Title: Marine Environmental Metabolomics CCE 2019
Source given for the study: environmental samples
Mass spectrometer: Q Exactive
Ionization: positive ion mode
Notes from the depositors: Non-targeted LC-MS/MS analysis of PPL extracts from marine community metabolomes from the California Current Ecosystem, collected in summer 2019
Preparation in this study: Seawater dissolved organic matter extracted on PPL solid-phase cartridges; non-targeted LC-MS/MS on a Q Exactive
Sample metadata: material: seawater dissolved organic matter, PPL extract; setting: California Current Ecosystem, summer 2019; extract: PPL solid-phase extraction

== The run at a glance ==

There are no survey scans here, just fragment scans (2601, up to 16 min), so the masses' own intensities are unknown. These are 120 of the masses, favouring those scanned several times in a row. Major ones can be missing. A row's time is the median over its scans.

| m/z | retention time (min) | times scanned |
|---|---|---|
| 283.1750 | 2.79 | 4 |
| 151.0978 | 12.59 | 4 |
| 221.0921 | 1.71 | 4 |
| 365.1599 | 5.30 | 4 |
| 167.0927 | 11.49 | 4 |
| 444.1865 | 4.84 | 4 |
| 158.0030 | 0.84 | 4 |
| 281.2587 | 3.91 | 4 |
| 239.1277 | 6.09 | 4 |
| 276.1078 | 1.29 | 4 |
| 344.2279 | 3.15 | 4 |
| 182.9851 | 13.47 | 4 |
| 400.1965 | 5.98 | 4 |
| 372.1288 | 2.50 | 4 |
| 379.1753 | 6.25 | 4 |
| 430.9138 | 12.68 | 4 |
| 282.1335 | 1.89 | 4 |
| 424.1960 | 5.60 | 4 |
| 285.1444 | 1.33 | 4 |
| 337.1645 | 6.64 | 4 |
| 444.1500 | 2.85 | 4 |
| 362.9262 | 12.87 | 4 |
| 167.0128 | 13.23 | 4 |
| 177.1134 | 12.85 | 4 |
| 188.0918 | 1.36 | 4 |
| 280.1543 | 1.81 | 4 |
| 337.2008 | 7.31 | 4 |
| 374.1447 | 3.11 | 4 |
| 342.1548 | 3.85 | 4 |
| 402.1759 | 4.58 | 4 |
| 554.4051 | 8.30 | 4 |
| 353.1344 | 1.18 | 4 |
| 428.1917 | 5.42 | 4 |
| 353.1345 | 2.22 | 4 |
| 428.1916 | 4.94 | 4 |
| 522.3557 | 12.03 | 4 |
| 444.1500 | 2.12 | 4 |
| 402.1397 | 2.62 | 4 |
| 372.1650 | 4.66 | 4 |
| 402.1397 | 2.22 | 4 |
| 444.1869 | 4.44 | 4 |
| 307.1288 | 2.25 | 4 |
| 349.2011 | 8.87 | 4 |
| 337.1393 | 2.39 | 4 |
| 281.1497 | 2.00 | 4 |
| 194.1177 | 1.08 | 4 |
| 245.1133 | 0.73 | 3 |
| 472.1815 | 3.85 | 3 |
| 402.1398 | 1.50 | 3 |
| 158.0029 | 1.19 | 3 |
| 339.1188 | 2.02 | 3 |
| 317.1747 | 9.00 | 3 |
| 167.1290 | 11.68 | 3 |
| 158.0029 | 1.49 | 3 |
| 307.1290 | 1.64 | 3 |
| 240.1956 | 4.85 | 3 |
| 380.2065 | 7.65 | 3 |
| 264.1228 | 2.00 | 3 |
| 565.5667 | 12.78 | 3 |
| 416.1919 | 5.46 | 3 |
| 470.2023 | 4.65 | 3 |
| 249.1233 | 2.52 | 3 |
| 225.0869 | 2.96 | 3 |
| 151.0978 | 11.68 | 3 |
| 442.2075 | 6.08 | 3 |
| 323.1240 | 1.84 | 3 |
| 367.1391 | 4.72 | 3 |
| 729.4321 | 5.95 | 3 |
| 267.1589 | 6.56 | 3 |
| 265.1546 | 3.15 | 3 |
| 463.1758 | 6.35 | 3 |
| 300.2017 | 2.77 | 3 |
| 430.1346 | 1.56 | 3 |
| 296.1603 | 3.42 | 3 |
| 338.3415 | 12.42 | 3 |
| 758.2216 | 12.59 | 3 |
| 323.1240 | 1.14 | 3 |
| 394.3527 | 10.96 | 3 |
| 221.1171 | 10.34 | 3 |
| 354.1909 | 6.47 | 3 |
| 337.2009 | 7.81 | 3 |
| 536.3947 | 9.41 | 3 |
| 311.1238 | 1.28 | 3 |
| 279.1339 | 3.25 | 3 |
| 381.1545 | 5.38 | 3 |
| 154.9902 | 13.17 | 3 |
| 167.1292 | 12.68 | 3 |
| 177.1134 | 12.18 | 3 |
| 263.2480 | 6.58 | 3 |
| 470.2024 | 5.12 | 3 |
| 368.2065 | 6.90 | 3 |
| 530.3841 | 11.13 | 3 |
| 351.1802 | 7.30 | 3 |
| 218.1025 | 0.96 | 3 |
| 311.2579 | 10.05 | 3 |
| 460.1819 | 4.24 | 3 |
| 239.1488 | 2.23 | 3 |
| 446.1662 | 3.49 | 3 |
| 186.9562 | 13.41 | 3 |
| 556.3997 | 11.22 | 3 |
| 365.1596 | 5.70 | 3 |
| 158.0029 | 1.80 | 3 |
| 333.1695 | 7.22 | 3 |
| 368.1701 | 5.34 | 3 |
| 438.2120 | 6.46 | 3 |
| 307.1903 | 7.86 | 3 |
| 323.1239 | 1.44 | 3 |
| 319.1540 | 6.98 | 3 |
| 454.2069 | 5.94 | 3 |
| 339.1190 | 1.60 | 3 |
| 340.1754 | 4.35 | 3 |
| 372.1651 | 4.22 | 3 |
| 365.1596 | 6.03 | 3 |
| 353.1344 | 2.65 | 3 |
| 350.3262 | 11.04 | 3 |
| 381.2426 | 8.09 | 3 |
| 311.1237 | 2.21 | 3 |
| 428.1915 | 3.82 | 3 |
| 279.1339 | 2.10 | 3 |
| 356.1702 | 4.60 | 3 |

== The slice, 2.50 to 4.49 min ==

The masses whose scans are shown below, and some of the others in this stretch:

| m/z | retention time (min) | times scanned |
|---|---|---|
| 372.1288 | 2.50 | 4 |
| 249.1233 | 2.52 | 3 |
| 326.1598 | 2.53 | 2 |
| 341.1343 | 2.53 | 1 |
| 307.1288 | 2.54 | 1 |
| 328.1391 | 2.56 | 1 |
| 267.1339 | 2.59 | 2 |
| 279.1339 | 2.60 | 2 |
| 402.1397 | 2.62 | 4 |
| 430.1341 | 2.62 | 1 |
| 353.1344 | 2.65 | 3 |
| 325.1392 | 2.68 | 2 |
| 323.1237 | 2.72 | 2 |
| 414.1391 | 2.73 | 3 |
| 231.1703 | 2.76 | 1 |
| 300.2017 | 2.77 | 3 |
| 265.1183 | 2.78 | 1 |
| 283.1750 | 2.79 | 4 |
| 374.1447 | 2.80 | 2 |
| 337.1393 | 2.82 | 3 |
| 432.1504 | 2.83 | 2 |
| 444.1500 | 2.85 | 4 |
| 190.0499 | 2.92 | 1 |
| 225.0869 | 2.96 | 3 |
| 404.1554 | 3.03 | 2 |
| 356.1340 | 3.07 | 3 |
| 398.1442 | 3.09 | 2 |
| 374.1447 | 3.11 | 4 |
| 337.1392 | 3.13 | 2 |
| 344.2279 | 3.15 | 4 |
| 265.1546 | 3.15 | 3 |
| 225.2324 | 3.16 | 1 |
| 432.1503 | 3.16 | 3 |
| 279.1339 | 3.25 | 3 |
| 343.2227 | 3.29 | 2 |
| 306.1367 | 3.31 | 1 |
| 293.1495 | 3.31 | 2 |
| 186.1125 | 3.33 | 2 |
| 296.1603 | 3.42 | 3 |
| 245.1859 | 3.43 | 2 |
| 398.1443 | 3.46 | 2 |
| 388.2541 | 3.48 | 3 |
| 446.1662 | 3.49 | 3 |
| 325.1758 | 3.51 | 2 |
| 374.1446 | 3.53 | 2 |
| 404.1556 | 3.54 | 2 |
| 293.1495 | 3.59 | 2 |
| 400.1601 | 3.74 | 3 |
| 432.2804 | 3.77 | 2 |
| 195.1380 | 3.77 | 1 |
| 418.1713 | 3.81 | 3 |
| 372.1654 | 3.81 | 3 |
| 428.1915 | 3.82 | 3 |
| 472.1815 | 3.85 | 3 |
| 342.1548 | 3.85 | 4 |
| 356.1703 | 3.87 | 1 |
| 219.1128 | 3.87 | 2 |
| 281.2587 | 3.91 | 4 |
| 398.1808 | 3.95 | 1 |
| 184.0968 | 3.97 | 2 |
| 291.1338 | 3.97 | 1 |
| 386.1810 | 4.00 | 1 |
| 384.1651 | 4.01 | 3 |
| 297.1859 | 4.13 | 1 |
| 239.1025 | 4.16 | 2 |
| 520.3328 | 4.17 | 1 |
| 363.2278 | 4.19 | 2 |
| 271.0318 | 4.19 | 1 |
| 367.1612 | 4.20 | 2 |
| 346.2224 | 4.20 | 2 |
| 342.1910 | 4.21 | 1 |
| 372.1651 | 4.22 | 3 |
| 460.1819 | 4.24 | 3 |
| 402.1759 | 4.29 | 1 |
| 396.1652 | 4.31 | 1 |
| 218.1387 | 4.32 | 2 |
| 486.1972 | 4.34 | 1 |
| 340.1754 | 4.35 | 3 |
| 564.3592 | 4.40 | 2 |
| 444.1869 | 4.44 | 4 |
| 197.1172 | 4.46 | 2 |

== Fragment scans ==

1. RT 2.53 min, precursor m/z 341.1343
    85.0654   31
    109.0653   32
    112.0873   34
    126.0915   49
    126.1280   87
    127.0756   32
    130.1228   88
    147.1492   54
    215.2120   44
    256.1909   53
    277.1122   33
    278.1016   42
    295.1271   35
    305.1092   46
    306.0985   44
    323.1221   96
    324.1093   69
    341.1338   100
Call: The ion is C15H21N2O7+. This ion alone may not settle the call. Estimated probability 0.95.
Assigned peaks: m/z 85.0654 C5H9O+; m/z 109.0653 C7H9O+; m/z 126.0915 C7H12NO+; m/z 126.1280 C8H16N+; m/z 127.0756 C7H11O2+; m/z 130.1228 C7H16NO+; m/z 306.0985 C15H16NO6+ (loss of H2O + NH3); m/z 324.1093 C15H18NO7+ (loss of NH3); m/z 341.1338 precursor

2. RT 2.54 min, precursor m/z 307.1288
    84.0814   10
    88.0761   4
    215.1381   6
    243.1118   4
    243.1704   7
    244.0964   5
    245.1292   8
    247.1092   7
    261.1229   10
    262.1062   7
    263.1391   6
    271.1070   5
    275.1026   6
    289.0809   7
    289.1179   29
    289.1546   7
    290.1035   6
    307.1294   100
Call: The ion is C15H19N2O5+.

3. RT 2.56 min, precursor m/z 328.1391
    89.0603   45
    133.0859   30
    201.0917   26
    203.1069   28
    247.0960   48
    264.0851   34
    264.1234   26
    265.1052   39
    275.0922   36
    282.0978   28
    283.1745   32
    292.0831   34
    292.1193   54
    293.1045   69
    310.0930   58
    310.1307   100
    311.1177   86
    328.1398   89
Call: The ion is C15H22NO7+.

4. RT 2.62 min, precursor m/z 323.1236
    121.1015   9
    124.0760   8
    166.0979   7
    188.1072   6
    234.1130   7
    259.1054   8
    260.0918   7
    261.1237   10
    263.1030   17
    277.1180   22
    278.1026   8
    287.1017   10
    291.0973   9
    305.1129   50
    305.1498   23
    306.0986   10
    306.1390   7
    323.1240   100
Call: The ion is C15H19N2O6+.

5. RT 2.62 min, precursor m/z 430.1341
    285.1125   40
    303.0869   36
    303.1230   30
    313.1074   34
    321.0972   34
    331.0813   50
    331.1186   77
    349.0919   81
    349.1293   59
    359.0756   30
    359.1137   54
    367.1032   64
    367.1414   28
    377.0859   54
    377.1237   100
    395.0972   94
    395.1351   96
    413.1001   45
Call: The ion is C18H24NO11+.

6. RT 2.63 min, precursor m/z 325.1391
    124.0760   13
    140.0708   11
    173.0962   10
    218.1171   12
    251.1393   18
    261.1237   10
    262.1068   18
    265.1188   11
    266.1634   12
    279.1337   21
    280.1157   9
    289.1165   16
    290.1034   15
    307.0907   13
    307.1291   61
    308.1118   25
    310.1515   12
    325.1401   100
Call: Likely formula C15H20N2O6 ([M+H]+, ion C15H21N2O6+). Estimated probability 0.71.
Assigned peaks: m/z 124.0760 C7H10NO+; m/z 140.0708 C7H10NO2+; m/z 173.0962 C12H13O+; m/z 251.1393 C13H19N2O3+ (loss of C2H2O3); m/z 261.1237 C14H17N2O3+ (loss of CH2O2 + H2O); m/z 265.1188 C13H17N2O4+ (loss of C2H4O2); m/z 290.1034 C15H16NO5+ (loss of H2O + NH3); m/z 307.1291 C15H19N2O5+ (loss of H2O); m/z 325.1401 precursor

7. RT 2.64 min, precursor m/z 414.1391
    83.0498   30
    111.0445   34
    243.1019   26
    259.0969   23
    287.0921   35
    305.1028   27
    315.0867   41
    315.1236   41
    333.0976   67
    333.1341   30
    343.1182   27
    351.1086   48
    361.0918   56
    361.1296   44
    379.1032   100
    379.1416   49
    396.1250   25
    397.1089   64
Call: Likely formula C18H20O10 ([M+NH4]+, ion C18H24NO10+). Estimated probability 0.89.
Assigned peaks: m/z 83.0498 C5H7O+; m/z 111.0445 C6H7O2+; m/z 243.1019 C15H15O3+; m/z 259.0969 C15H15O4+; m/z 287.0921 C16H15O5+; m/z 305.1028 C16H17O6+; m/z 315.0867 C17H15O6+; m/z 333.0976 C17H17O7+; m/z 351.1086 C17H19O8+ (loss of CH5NO2); m/z 379.1032 C18H19O9+ (loss of H2O + NH3)

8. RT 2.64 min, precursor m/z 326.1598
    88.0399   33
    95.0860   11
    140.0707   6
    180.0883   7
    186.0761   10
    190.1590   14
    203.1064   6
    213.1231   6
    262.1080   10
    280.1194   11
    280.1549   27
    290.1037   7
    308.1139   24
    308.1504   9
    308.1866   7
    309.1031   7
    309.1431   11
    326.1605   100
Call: Likely formula C16H23NO6 ([M+H]+, ion C16H24NO6+). Estimated probability 0.88. Likely class: Carboxylic acids and derivatives.
Assigned peaks: m/z 88.0399 C3H6NO2+; m/z 95.0860 C7H11+; m/z 140.0707 C7H10NO2+; m/z 186.0761 C8H12NO4+; m/z 190.1590 C13H20N+; m/z 203.1064 C13H15O2+; m/z 262.1080 C14H16NO4+; m/z 280.1194 C14H18NO5+ (loss of C2H6O); m/z 280.1549 C15H22NO4+ (loss of CH2O2); m/z 308.1504 C16H22NO5+ (loss of H2O); m/z 326.1605 precursor

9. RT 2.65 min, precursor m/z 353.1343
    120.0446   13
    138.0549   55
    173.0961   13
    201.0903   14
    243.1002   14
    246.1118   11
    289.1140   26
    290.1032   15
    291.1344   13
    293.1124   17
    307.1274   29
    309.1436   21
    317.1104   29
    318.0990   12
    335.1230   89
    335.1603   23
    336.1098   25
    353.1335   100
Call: Ion formula probably C16H21N2O7+. This scan alone may not settle the call.

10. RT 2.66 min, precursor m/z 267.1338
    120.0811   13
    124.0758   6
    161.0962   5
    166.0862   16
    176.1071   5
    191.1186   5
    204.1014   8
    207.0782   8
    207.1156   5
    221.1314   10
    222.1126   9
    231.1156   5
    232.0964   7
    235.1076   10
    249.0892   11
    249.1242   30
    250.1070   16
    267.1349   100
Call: Likely formula C13H18N2O4 ([M+H]+, ion C13H19N2O4+). Estimated probability 0.88.
Assigned peaks: m/z 120.0811 C8H10N+; m/z 124.0758 C7H10NO+; m/z 161.0962 C11H13O+; m/z 166.0862 C9H12NO2+; m/z 176.1071 C11H14NO+ (loss of C2H5NO3); m/z 191.1186 C11H15N2O+ (loss of C2H4O3); m/z 222.1126 C12H16NO3+ (loss of CH3NO); m/z 235.1076 C12H15N2O3+ (loss of CH4O); m/z 249.1242 C13H17N2O3+ (loss of H2O); m/z 267.1349 precursor

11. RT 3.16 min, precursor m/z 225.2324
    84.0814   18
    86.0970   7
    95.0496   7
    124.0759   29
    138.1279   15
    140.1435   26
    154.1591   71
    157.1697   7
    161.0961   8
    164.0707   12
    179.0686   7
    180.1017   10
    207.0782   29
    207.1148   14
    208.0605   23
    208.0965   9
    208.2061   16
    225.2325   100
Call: Likely formula C14H28N2 ([M+H]+, ion C14H29N2+). Estimated probability 0.77.
Assigned peaks: m/z 84.0814 C5H10N+; m/z 86.0970 C5H12N+; m/z 138.1279 C9H16N+ (loss of C5H13N); m/z 140.1435 C9H18N+ (loss of C5H11N); m/z 154.1591 C10H20N+ (loss of C4H9N); m/z 157.1697 C9H21N2+ (loss of C5H8); m/z 208.2061 C14H26N+ (loss of NH3); m/z 225.2325 precursor

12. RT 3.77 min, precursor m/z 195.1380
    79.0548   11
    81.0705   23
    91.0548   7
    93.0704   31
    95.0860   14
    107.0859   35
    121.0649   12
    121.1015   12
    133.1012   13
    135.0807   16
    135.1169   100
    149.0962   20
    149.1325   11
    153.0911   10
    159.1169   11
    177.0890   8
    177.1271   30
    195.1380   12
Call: The ion is C12H19O2+. Estimated probability 1.00.
Assigned peaks: m/z 79.0548 C6H7+; m/z 81.0705 C6H9+; m/z 91.0548 C7H7+; m/z 93.0704 C7H9+; m/z 95.0860 C7H11+; m/z 107.0859 C8H11+ (loss of C4H8O2); m/z 121.0649 C8H9O+ (loss of C4H10O); m/z 135.0807 C9H11O+ (loss of C3H8O); m/z 135.1169 C10H15+ (loss of C2H4O2); m/z 149.0962 C10H13O+ (loss of C2H6O); m/z 149.1325 C11H17+ (loss of CH2O2); m/z 153.0911 C9H13O2+ (loss of C3H6); m/z 159.1169 C12H15+ (loss of 2 H2O); m/z 177.1271 C12H17O+ (loss of H2O); m/z 195.1380 precursor

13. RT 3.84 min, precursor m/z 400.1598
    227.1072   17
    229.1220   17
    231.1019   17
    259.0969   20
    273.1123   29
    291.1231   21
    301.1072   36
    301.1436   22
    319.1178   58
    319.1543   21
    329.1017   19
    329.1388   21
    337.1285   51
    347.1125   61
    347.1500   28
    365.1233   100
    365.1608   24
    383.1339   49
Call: Likely formula C18H22O9 ([M+NH4]+, ion C18H26NO9+). Estimated probability 0.99.
Assigned peaks: m/z 227.1072 C15H15O2+; m/z 229.1220 C15H17O2+; m/z 231.1019 C14H15O3+; m/z 259.0969 C15H15O4+; m/z 273.1123 C16H17O4+; m/z 291.1231 C16H19O5+; m/z 301.1072 C17H17O5+; m/z 319.1178 C17H19O6+; m/z 337.1285 C17H21O7+ (loss of CH5NO2); m/z 365.1233 C18H21O8+ (loss of H2O + NH3); m/z 383.1339 C18H23O9+ (loss of NH3)

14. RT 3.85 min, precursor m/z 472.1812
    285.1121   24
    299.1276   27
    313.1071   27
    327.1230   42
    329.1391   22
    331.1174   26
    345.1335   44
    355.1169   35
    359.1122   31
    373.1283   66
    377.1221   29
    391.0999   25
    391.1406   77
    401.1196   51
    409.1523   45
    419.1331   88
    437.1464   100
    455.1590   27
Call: Likely formula C21H26O11 ([M+NH4]+, ion C21H30NO11+). Estimated probability 0.97.
Assigned peaks: m/z 313.1071 C18H17O5+; m/z 327.1230 C19H19O5+; m/z 329.1391 C19H21O5+; m/z 345.1335 C19H21O6+; m/z 373.1283 C20H21O7+; m/z 391.1406 C20H23O8+; m/z 437.1464 C21H25O10+ (loss of H2O + NH3)

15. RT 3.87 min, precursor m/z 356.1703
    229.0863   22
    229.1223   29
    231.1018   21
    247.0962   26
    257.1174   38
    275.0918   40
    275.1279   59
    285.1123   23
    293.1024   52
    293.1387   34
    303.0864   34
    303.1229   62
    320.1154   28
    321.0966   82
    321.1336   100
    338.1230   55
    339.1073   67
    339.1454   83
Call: Likely formula C17H22O7 ([M+NH4]+, ion C17H26NO7+). Estimated probability 0.98.
Assigned peaks: m/z 229.0863 C14H13O3+; m/z 229.1223 C15H17O2+; m/z 231.1018 C14H15O3+; m/z 257.1174 C16H17O3+; m/z 275.0918 C15H15O5+; m/z 275.1279 C16H19O4+; m/z 285.1123 C17H17O4+; m/z 293.1024 C15H17O6+; m/z 293.1387 C16H21O5+ (loss of CH5NO2); m/z 303.1229 C17H19O5+ (loss of 2 H2O + NH3); m/z 321.1336 C17H21O6+ (loss of H2O + NH3); m/z 339.1454 C17H23O7+ (loss of NH3)

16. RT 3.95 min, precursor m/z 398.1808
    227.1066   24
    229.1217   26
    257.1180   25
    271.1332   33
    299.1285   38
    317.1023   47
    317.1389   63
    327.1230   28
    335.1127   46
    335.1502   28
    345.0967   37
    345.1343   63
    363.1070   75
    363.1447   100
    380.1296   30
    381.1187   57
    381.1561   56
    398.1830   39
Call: Likely formula C19H24O8 ([M+NH4]+, ion C19H28NO8+). Estimated probability 0.98.
Assigned peaks: m/z 257.1180 C16H17O3+; m/z 271.1332 C17H19O3+; m/z 299.1285 C18H19O4+; m/z 317.1023 C17H17O6+; m/z 317.1389 C18H21O5+; m/z 327.1230 C19H19O5+; m/z 335.1127 C17H19O7+; m/z 335.1502 C18H23O6+ (loss of CH5NO2); m/z 345.1343 C19H21O6+ (loss of 2 H2O + NH3); m/z 363.1447 C19H23O7+ (loss of H2O + NH3); m/z 381.1561 C19H25O8+ (loss of NH3); m/z 398.1830 precursor

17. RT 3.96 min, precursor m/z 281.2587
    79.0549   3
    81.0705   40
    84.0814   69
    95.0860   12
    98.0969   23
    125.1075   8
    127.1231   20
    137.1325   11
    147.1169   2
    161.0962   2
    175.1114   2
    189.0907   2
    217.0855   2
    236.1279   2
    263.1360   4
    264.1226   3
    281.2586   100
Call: The ion is C17H33N2O+. Estimated probability 0.99.
Assigned peaks: m/z 79.0549 C6H7+; m/z 81.0705 C6H9+; m/z 84.0814 C5H10N+; m/z 95.0860 C7H11+; m/z 98.0969 C6H12N+; m/z 125.1075 C7H13N2+; m/z 127.1231 C7H15N2+; m/z 137.1325 C10H17+; m/z 281.2586 precursor

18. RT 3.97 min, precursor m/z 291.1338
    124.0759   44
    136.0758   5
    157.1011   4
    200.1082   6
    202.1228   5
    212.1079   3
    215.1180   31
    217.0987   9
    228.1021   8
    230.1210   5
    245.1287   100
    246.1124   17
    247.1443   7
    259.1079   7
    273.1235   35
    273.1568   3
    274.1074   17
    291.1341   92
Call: The ion is C15H19N2O4+. Estimated probability 1.00.
Assigned peaks: m/z 124.0759 C7H10NO+; m/z 136.0758 C8H10NO+; m/z 200.1082 C13H14NO+ (loss of C2H5NO3); m/z 202.1228 C13H16NO+ (loss of C2H3NO3); m/z 215.1180 C13H15N2O+ (loss of C2H4O3); m/z 217.0987 C12H13N2O2+ (loss of C3H6O2); m/z 228.1021 C14H14NO2+ (loss of CH5NO2); m/z 245.1287 C14H17N2O2+ (loss of CH2O2); m/z 246.1124 C14H16NO3+ (loss of CH3NO); m/z 247.1443 C14H19N2O2+ (loss of CO2); m/z 259.1079 C14H15N2O3+ (loss of CH4O); m/z 273.1235 C15H17N2O3+ (loss of H2O); m/z 274.1074 C15H16NO4+ (loss of NH3); m/z 291.1341 precursor

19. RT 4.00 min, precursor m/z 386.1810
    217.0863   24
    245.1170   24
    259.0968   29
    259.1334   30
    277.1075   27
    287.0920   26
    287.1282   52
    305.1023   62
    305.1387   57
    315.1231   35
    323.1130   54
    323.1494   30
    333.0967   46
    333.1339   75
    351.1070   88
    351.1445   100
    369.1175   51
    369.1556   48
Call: Likely formula C18H24O8 ([M+NH4]+, ion C18H28NO8+). Estimated probability 0.98.
Assigned peaks: m/z 245.1170 C15H17O3+; m/z 259.0968 C15H15O4+; m/z 259.1334 C16H19O3+; m/z 277.1075 C15H17O5+; m/z 287.0920 C16H15O5+; m/z 287.1282 C17H19O4+; m/z 305.1023 C16H17O6+; m/z 305.1387 C17H21O5+; m/z 315.1231 C18H19O5+; m/z 323.1130 C16H19O7+; m/z 323.1494 C17H23O6+ (loss of CH5NO2); m/z 333.1339 C18H21O6+ (loss of 2 H2O + NH3); m/z 351.1445 C18H23O7+ (loss of H2O + NH3); m/z 369.1556 C18H25O8+ (loss of NH3)

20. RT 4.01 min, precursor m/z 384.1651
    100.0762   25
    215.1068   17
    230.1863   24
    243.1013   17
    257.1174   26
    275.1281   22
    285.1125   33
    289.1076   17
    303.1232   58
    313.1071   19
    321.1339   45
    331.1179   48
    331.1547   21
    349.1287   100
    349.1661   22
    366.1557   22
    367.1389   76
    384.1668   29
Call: The ion is C18H26NO8+. Estimated probability 1.00.
Assigned peaks: m/z 215.1068 C14H15O2+; m/z 243.1013 C15H15O3+; m/z 257.1174 C16H17O3+; m/z 275.1281 C16H19O4+; m/z 285.1125 C17H17O4+; m/z 289.1076 C16H17O5+; m/z 303.1232 C17H19O5+; m/z 313.1071 C18H17O5+; m/z 321.1339 C17H21O6+ (loss of CH5NO2); m/z 331.1179 C18H19O6+ (loss of 2 H2O + NH3); m/z 349.1287 C18H21O7+ (loss of H2O + NH3); m/z 366.1557 C18H24NO7+ (loss of H2O); m/z 367.1389 C18H23O8+ (loss of NH3); m/z 384.1668 precursor

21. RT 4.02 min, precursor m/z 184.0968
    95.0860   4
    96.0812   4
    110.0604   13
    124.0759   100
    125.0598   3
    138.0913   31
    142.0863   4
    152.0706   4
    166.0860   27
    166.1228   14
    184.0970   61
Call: The ion is C9H14NO3+. Estimated probability 1.00.
Assigned peaks: m/z 96.0812 C6H10N+ (loss of C3H4O3); m/z 110.0604 C6H8NO+ (loss of C3H6O2); m/z 124.0759 C7H10NO+ (loss of C2H4O2); m/z 138.0913 C8H12NO+ (loss of CH2O2); m/z 142.0863 C7H12NO2+ (loss of C2H2O); m/z 166.0860 C9H12NO2+ (loss of H2O); m/z 184.0970 precursor

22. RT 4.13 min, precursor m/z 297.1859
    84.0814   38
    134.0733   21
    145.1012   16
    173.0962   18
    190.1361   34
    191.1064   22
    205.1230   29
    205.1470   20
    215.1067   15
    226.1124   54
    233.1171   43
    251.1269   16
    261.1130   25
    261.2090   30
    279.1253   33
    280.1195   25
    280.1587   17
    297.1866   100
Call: Losses from the precursor: HCl to 261.2090. Low-mass fragments fit 173.0962 C12H13O+, 84.0814 C5H10N+. Often a marker: 84.0814 (lysine or pipecolate immonium); isomers are possible.

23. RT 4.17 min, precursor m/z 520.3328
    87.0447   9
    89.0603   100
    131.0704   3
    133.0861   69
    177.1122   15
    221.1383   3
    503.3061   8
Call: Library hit: undecaethylene glycol; C22H46O12; [M+NH4]+; O(CCOCCO)CCOCCOCCOCCOCCOCCOCCOCCOCCO. Belongs to Organic oxygen compounds > Organooxygen compounds.
Assigned peaks: m/z 87.0447 C4H7O2+; m/z 89.0603 C4H9O2+ (piece *CCOCCO); m/z 131.0704 C6H11O3+; m/z 177.1122 C8H17O4+ (piece *CCOCCOCCOCCO); m/z 221.1383 C10H21O5+ (piece *CCOCCOCCOCCOCCO)

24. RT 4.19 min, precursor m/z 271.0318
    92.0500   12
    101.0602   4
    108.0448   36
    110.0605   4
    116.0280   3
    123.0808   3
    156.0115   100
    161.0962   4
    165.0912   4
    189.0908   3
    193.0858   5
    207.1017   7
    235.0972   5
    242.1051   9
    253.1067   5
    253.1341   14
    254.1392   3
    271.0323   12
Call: sulfamethizole, Cc1nnc(NS(=O)(=O)c2ccc(N)cc2)s1; C9H10N4O2S2, [M+H]+. No standard was run. Estimated probability 0.95. Likely class: Benzene and substituted derivatives.
Structure candidates for C9H10N4O2S2 [M+H]+, most likely first: sulfamethizole, Cc1nnc(NS(=O)(=O)c2ccc(N)cc2)s1 0.95; not listed 0.05
Assigned peaks: m/z 92.0500 C6H6N+ (piece *c1ccc(N)cc1); m/z 108.0448 C6H6NO+; m/z 156.0115 C6H6NO2S+ (piece *S(=O)(=O)c1ccc(N)cc1); m/z 271.0323 precursor

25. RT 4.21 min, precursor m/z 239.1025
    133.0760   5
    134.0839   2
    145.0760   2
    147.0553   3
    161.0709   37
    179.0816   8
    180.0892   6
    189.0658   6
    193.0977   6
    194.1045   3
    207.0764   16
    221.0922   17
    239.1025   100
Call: Likely formula C11H14N2O4 ([M+H]+, ion C11H15N2O4+). Estimated probability 0.98.
Structure candidates for C11H14N2O4 [M+H]+, most likely first: 3-[5-(3-methoxy-3-oxopropyl)pyrazin-2-yl]propanoic acid, COC(=O)CCc1cnc(CCC(=O)O)cn1 0.17; not listed 0.83
Assigned peaks: m/z 133.0760 C8H9N2+; m/z 145.0760 C9H9N2+ (loss of C2H6O4); m/z 147.0553 C8H7N2O+ (loss of C3H8O3); m/z 161.0709 C9H9N2O+ (loss of C2H6O3); m/z 179.0816 C9H11N2O2+ (loss of C2H4O2); m/z 180.0892 C9H12N2O2+•; m/z 189.0658 C10H9N2O2+; m/z 193.0977 C10H13N2O2+ (loss of CH2O2); m/z 207.0764 C10H11N2O3+ (loss of CH4O); m/z 221.0922 C11H13N2O3+ (loss of H2O); m/z 239.1025 precursor

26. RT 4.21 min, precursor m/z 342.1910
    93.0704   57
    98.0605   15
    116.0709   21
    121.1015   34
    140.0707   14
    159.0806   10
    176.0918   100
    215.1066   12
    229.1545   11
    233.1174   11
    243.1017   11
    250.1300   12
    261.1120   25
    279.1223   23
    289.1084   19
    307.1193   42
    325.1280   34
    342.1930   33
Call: The ion is C17H28NO6+. Estimated probability 0.94.
Assigned peaks: m/z 93.0704 C7H9+; m/z 159.0806 C11H11O+; m/z 176.0918 C7H14NO4+; m/z 215.1066 C14H15O2+; m/z 233.1174 C14H17O3+; m/z 243.1017 C15H15O3+; m/z 250.1300 C10H20NO6+ (loss of C7H8); m/z 261.1120 C15H17O4+; m/z 342.1930 precursor

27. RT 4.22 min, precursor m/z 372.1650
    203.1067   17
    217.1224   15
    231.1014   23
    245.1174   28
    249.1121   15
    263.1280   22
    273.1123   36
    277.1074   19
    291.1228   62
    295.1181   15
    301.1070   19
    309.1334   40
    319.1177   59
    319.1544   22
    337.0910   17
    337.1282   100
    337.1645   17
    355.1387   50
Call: Likely formula C17H22O8 ([M+NH4]+, ion C17H26NO8+). Estimated probability 0.97.
Assigned peaks: m/z 203.1067 C13H15O2+; m/z 217.1224 C14H17O2+; m/z 231.1014 C14H15O3+; m/z 245.1174 C15H17O3+; m/z 249.1121 C14H17O4+; m/z 263.1280 C15H19O4+; m/z 273.1123 C16H17O4+; m/z 277.1074 C15H17O5+; m/z 291.1228 C16H19O5+; m/z 295.1181 C15H19O6+ (loss of C2H7NO2); m/z 301.1070 C17H17O5+; m/z 309.1334 C16H21O6+ (loss of CH5NO2); m/z 319.1177 C17H19O6+ (loss of 2 H2O + NH3); m/z 337.1282 C17H21O7+ (loss of H2O + NH3)

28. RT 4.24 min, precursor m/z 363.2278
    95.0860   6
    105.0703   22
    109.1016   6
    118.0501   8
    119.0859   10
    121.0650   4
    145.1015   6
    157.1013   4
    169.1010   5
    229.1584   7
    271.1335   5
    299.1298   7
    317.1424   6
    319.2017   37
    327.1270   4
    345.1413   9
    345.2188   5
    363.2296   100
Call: The ion is C20H31N2O4+. Estimated probability 0.92.
Assigned peaks: m/z 95.0860 C7H11+; m/z 105.0703 C8H9+; m/z 109.1016 C8H13+; m/z 118.0501 C4H8NO3+; m/z 119.0859 C9H11+; m/z 121.0650 C8H9O+; m/z 157.1013 C12H13+; m/z 169.1010 C13H13+; m/z 229.1584 C16H21O+; m/z 271.1335 C17H19O3+; m/z 319.2017 C18H27N2O3+ (loss of C2H4O); m/z 345.2188 C20H29N2O3+ (loss of H2O); m/z 363.2296 precursor

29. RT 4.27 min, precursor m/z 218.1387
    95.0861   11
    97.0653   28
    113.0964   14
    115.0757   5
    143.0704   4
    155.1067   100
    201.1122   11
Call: The ion is C10H20NO4+. Estimated probability 1.00.
Assigned peaks: m/z 95.0861 C7H11+; m/z 97.0653 C6H9O+; m/z 113.0964 C7H13O+; m/z 115.0757 C6H11O2+; m/z 143.0704 C7H11O3+ (loss of C3H9NO); m/z 155.1067 C9H15O2+ (loss of CH5NO2); m/z 201.1122 C10H17O4+ (loss of NH3)

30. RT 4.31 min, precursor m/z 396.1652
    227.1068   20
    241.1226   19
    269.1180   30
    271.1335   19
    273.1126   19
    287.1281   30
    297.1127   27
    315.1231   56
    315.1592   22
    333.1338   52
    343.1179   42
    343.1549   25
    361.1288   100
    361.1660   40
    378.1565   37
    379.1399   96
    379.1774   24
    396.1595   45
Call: The ion is C19H26NO8+. Estimated probability 0.99.
Assigned peaks: m/z 227.1068 C15H15O2+; m/z 241.1226 C16H17O2+; m/z 269.1180 C17H17O3+; m/z 271.1335 C17H19O3+; m/z 273.1126 C16H17O4+; m/z 287.1281 C17H19O4+; m/z 297.1127 C18H17O4+; m/z 315.1231 C18H19O5+; m/z 333.1338 C18H21O6+ (loss of CH5NO2); m/z 343.1179 C19H19O6+ (loss of 2 H2O + NH3); m/z 361.1288 C19H21O7+ (loss of H2O + NH3); m/z 378.1565 C19H24NO7+ (loss of H2O); m/z 379.1399 C19H23O8+ (loss of NH3)

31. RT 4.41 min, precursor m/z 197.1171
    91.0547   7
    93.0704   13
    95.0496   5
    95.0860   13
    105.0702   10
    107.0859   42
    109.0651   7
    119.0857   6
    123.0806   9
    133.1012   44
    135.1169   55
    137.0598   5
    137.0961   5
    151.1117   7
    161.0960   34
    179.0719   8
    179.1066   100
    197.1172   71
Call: C11H16O3, seen as [M+H]+. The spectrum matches Loliolide, CC1(C)CC(O)CC2(C)OC(=O)C=C12 (MSI level 2). Compound class: Organoheterocyclic compounds > Benzofurans.
Assigned peaks: m/z 91.0547 C7H7+; m/z 93.0704 C7H9+; m/z 95.0496 C6H7O+; m/z 95.0860 C7H11+; m/z 105.0702 C8H9+ (loss of C3H8O3); m/z 107.0859 C8H11+ (loss of C3H6O3); m/z 109.0651 C7H9O+ (loss of C4H8O2); m/z 119.0857 C9H11+ (loss of C2H6O3); m/z 123.0806 C8H11O+ (loss of C3H6O2); m/z 135.1169 C10H15+ (loss of CH2O3); m/z 137.0598 C8H9O2+ (loss of C3H8O); m/z 137.0961 C9H13O+ (loss of C2H4O2); m/z 151.1117 C10H15O+ (loss of CH2O2); m/z 161.0960 C11H13O+ (loss of 2 H2O); m/z 179.1066 C11H15O2+ (loss of H2O); m/z 197.1172 precursor

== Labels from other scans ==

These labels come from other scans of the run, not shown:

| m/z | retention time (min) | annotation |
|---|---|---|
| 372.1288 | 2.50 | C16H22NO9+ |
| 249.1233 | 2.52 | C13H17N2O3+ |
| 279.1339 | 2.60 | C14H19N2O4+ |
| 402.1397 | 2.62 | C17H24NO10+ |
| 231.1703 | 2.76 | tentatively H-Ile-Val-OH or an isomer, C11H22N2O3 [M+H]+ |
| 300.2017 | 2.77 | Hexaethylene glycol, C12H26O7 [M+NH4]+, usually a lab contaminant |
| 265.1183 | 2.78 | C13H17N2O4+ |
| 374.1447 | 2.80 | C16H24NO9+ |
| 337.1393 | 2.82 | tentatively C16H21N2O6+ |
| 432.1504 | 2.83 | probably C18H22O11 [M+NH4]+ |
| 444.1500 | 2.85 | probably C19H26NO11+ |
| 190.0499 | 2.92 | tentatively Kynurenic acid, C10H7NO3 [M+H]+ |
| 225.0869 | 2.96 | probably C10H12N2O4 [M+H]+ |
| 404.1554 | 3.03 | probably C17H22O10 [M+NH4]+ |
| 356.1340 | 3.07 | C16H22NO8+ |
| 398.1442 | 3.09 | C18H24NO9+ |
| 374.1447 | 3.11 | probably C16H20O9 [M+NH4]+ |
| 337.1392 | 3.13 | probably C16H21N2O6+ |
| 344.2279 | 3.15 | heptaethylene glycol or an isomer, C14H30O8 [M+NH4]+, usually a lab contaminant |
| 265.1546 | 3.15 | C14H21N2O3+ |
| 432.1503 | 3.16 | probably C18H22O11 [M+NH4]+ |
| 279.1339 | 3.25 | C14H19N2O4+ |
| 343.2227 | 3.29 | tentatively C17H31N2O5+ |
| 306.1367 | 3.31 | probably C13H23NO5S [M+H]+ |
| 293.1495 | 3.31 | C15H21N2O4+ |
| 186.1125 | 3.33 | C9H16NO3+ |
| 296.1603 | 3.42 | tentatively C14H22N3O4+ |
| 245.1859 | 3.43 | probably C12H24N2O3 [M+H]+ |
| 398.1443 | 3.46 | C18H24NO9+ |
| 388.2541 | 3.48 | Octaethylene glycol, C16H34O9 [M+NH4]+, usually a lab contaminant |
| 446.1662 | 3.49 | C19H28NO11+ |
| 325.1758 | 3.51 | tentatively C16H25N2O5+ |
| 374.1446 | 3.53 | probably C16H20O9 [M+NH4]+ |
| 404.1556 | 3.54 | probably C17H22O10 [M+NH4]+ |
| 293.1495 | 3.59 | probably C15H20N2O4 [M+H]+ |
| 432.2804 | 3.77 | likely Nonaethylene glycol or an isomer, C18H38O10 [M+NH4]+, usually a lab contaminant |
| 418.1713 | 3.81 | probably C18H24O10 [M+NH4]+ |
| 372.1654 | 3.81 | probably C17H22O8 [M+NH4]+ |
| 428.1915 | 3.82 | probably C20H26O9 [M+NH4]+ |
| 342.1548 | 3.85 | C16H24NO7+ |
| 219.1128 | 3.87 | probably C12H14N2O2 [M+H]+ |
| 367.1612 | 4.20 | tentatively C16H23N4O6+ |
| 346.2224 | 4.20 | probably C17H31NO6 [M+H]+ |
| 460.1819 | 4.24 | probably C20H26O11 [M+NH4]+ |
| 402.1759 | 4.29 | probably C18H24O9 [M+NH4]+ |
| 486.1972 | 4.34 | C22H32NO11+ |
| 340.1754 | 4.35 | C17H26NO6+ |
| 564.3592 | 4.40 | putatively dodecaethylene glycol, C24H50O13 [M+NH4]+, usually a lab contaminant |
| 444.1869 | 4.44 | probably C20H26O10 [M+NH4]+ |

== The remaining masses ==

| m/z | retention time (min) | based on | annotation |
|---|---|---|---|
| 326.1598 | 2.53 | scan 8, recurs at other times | probably C16H23NO6 [M+H]+ (perhaps background, or a peak's tail) |
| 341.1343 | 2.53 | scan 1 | probably C15H21N2O7+ |
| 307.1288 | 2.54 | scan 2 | probably C15H19N2O5+ |
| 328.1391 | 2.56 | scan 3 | probably C15H22NO7+ |
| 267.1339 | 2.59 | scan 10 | probably C13H18N2O4 [M+H]+ |
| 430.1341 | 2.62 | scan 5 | probably C18H24NO11+ |
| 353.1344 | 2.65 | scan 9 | tentatively C16H21N2O7+ |
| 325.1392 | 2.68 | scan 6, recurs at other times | probably C15H20N2O6 [M+H]+ (perhaps background, or a peak's tail) |
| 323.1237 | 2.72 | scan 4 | probably C15H19N2O6+ |
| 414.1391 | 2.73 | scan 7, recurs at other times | probably C18H20O10 [M+NH4]+ (perhaps background, or a peak's tail) |
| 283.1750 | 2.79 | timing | probably [M+H]+ of the molecule that gives 300.2017 (Hexaethylene glycol), usually a lab contaminant |
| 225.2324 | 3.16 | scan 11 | probably C14H28N2 [M+H]+ |
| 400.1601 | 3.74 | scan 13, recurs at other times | probably C18H22O9 [M+NH4]+ (perhaps background, or a peak's tail) |
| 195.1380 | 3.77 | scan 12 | C12H19O2+ |
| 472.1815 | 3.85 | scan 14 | probably C21H26O11 [M+NH4]+ |
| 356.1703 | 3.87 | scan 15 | probably C17H22O7 [M+NH4]+ |
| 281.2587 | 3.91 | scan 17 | C17H33N2O+ |
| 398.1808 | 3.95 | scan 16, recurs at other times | probably C19H24O8 [M+NH4]+ (perhaps background, or a peak's tail) |
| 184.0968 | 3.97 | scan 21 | C9H14NO3+ |
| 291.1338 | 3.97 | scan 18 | C15H19N2O4+ |
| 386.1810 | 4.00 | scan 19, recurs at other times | probably C18H24O8 [M+NH4]+ (perhaps background, or a peak's tail) |
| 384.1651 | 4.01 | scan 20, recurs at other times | C18H26NO8+ (perhaps background, or a peak's tail) |
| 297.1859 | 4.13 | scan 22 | unassigned |
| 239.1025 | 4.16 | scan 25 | probably C11H14N2O4 [M+H]+ |
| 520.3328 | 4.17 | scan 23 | putatively undecaethylene glycol, C22H46O12 [M+NH4]+, usually a lab contaminant |
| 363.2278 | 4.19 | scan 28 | C20H31N2O4+ |
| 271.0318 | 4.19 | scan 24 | sulfamethizole, C9H10N4O2S2 [M+H]+, often an added standard |
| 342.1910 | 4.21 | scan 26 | C17H28NO6+ |
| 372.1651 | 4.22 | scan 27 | probably C17H22O8 [M+NH4]+ |
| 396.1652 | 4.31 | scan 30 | C19H26NO8+ |
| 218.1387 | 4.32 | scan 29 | C10H20NO4+ |
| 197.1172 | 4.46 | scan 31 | putatively Loliolide, C11H16O3 [M+H]+ |

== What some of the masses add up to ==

- At 2.77 min, 2 masses probably come from one molecule, Hexaethylene glycol (C12H26O7), usually a lab contaminant: 300.2017 [M+NH4]+ and 283.1750 [M+H]+.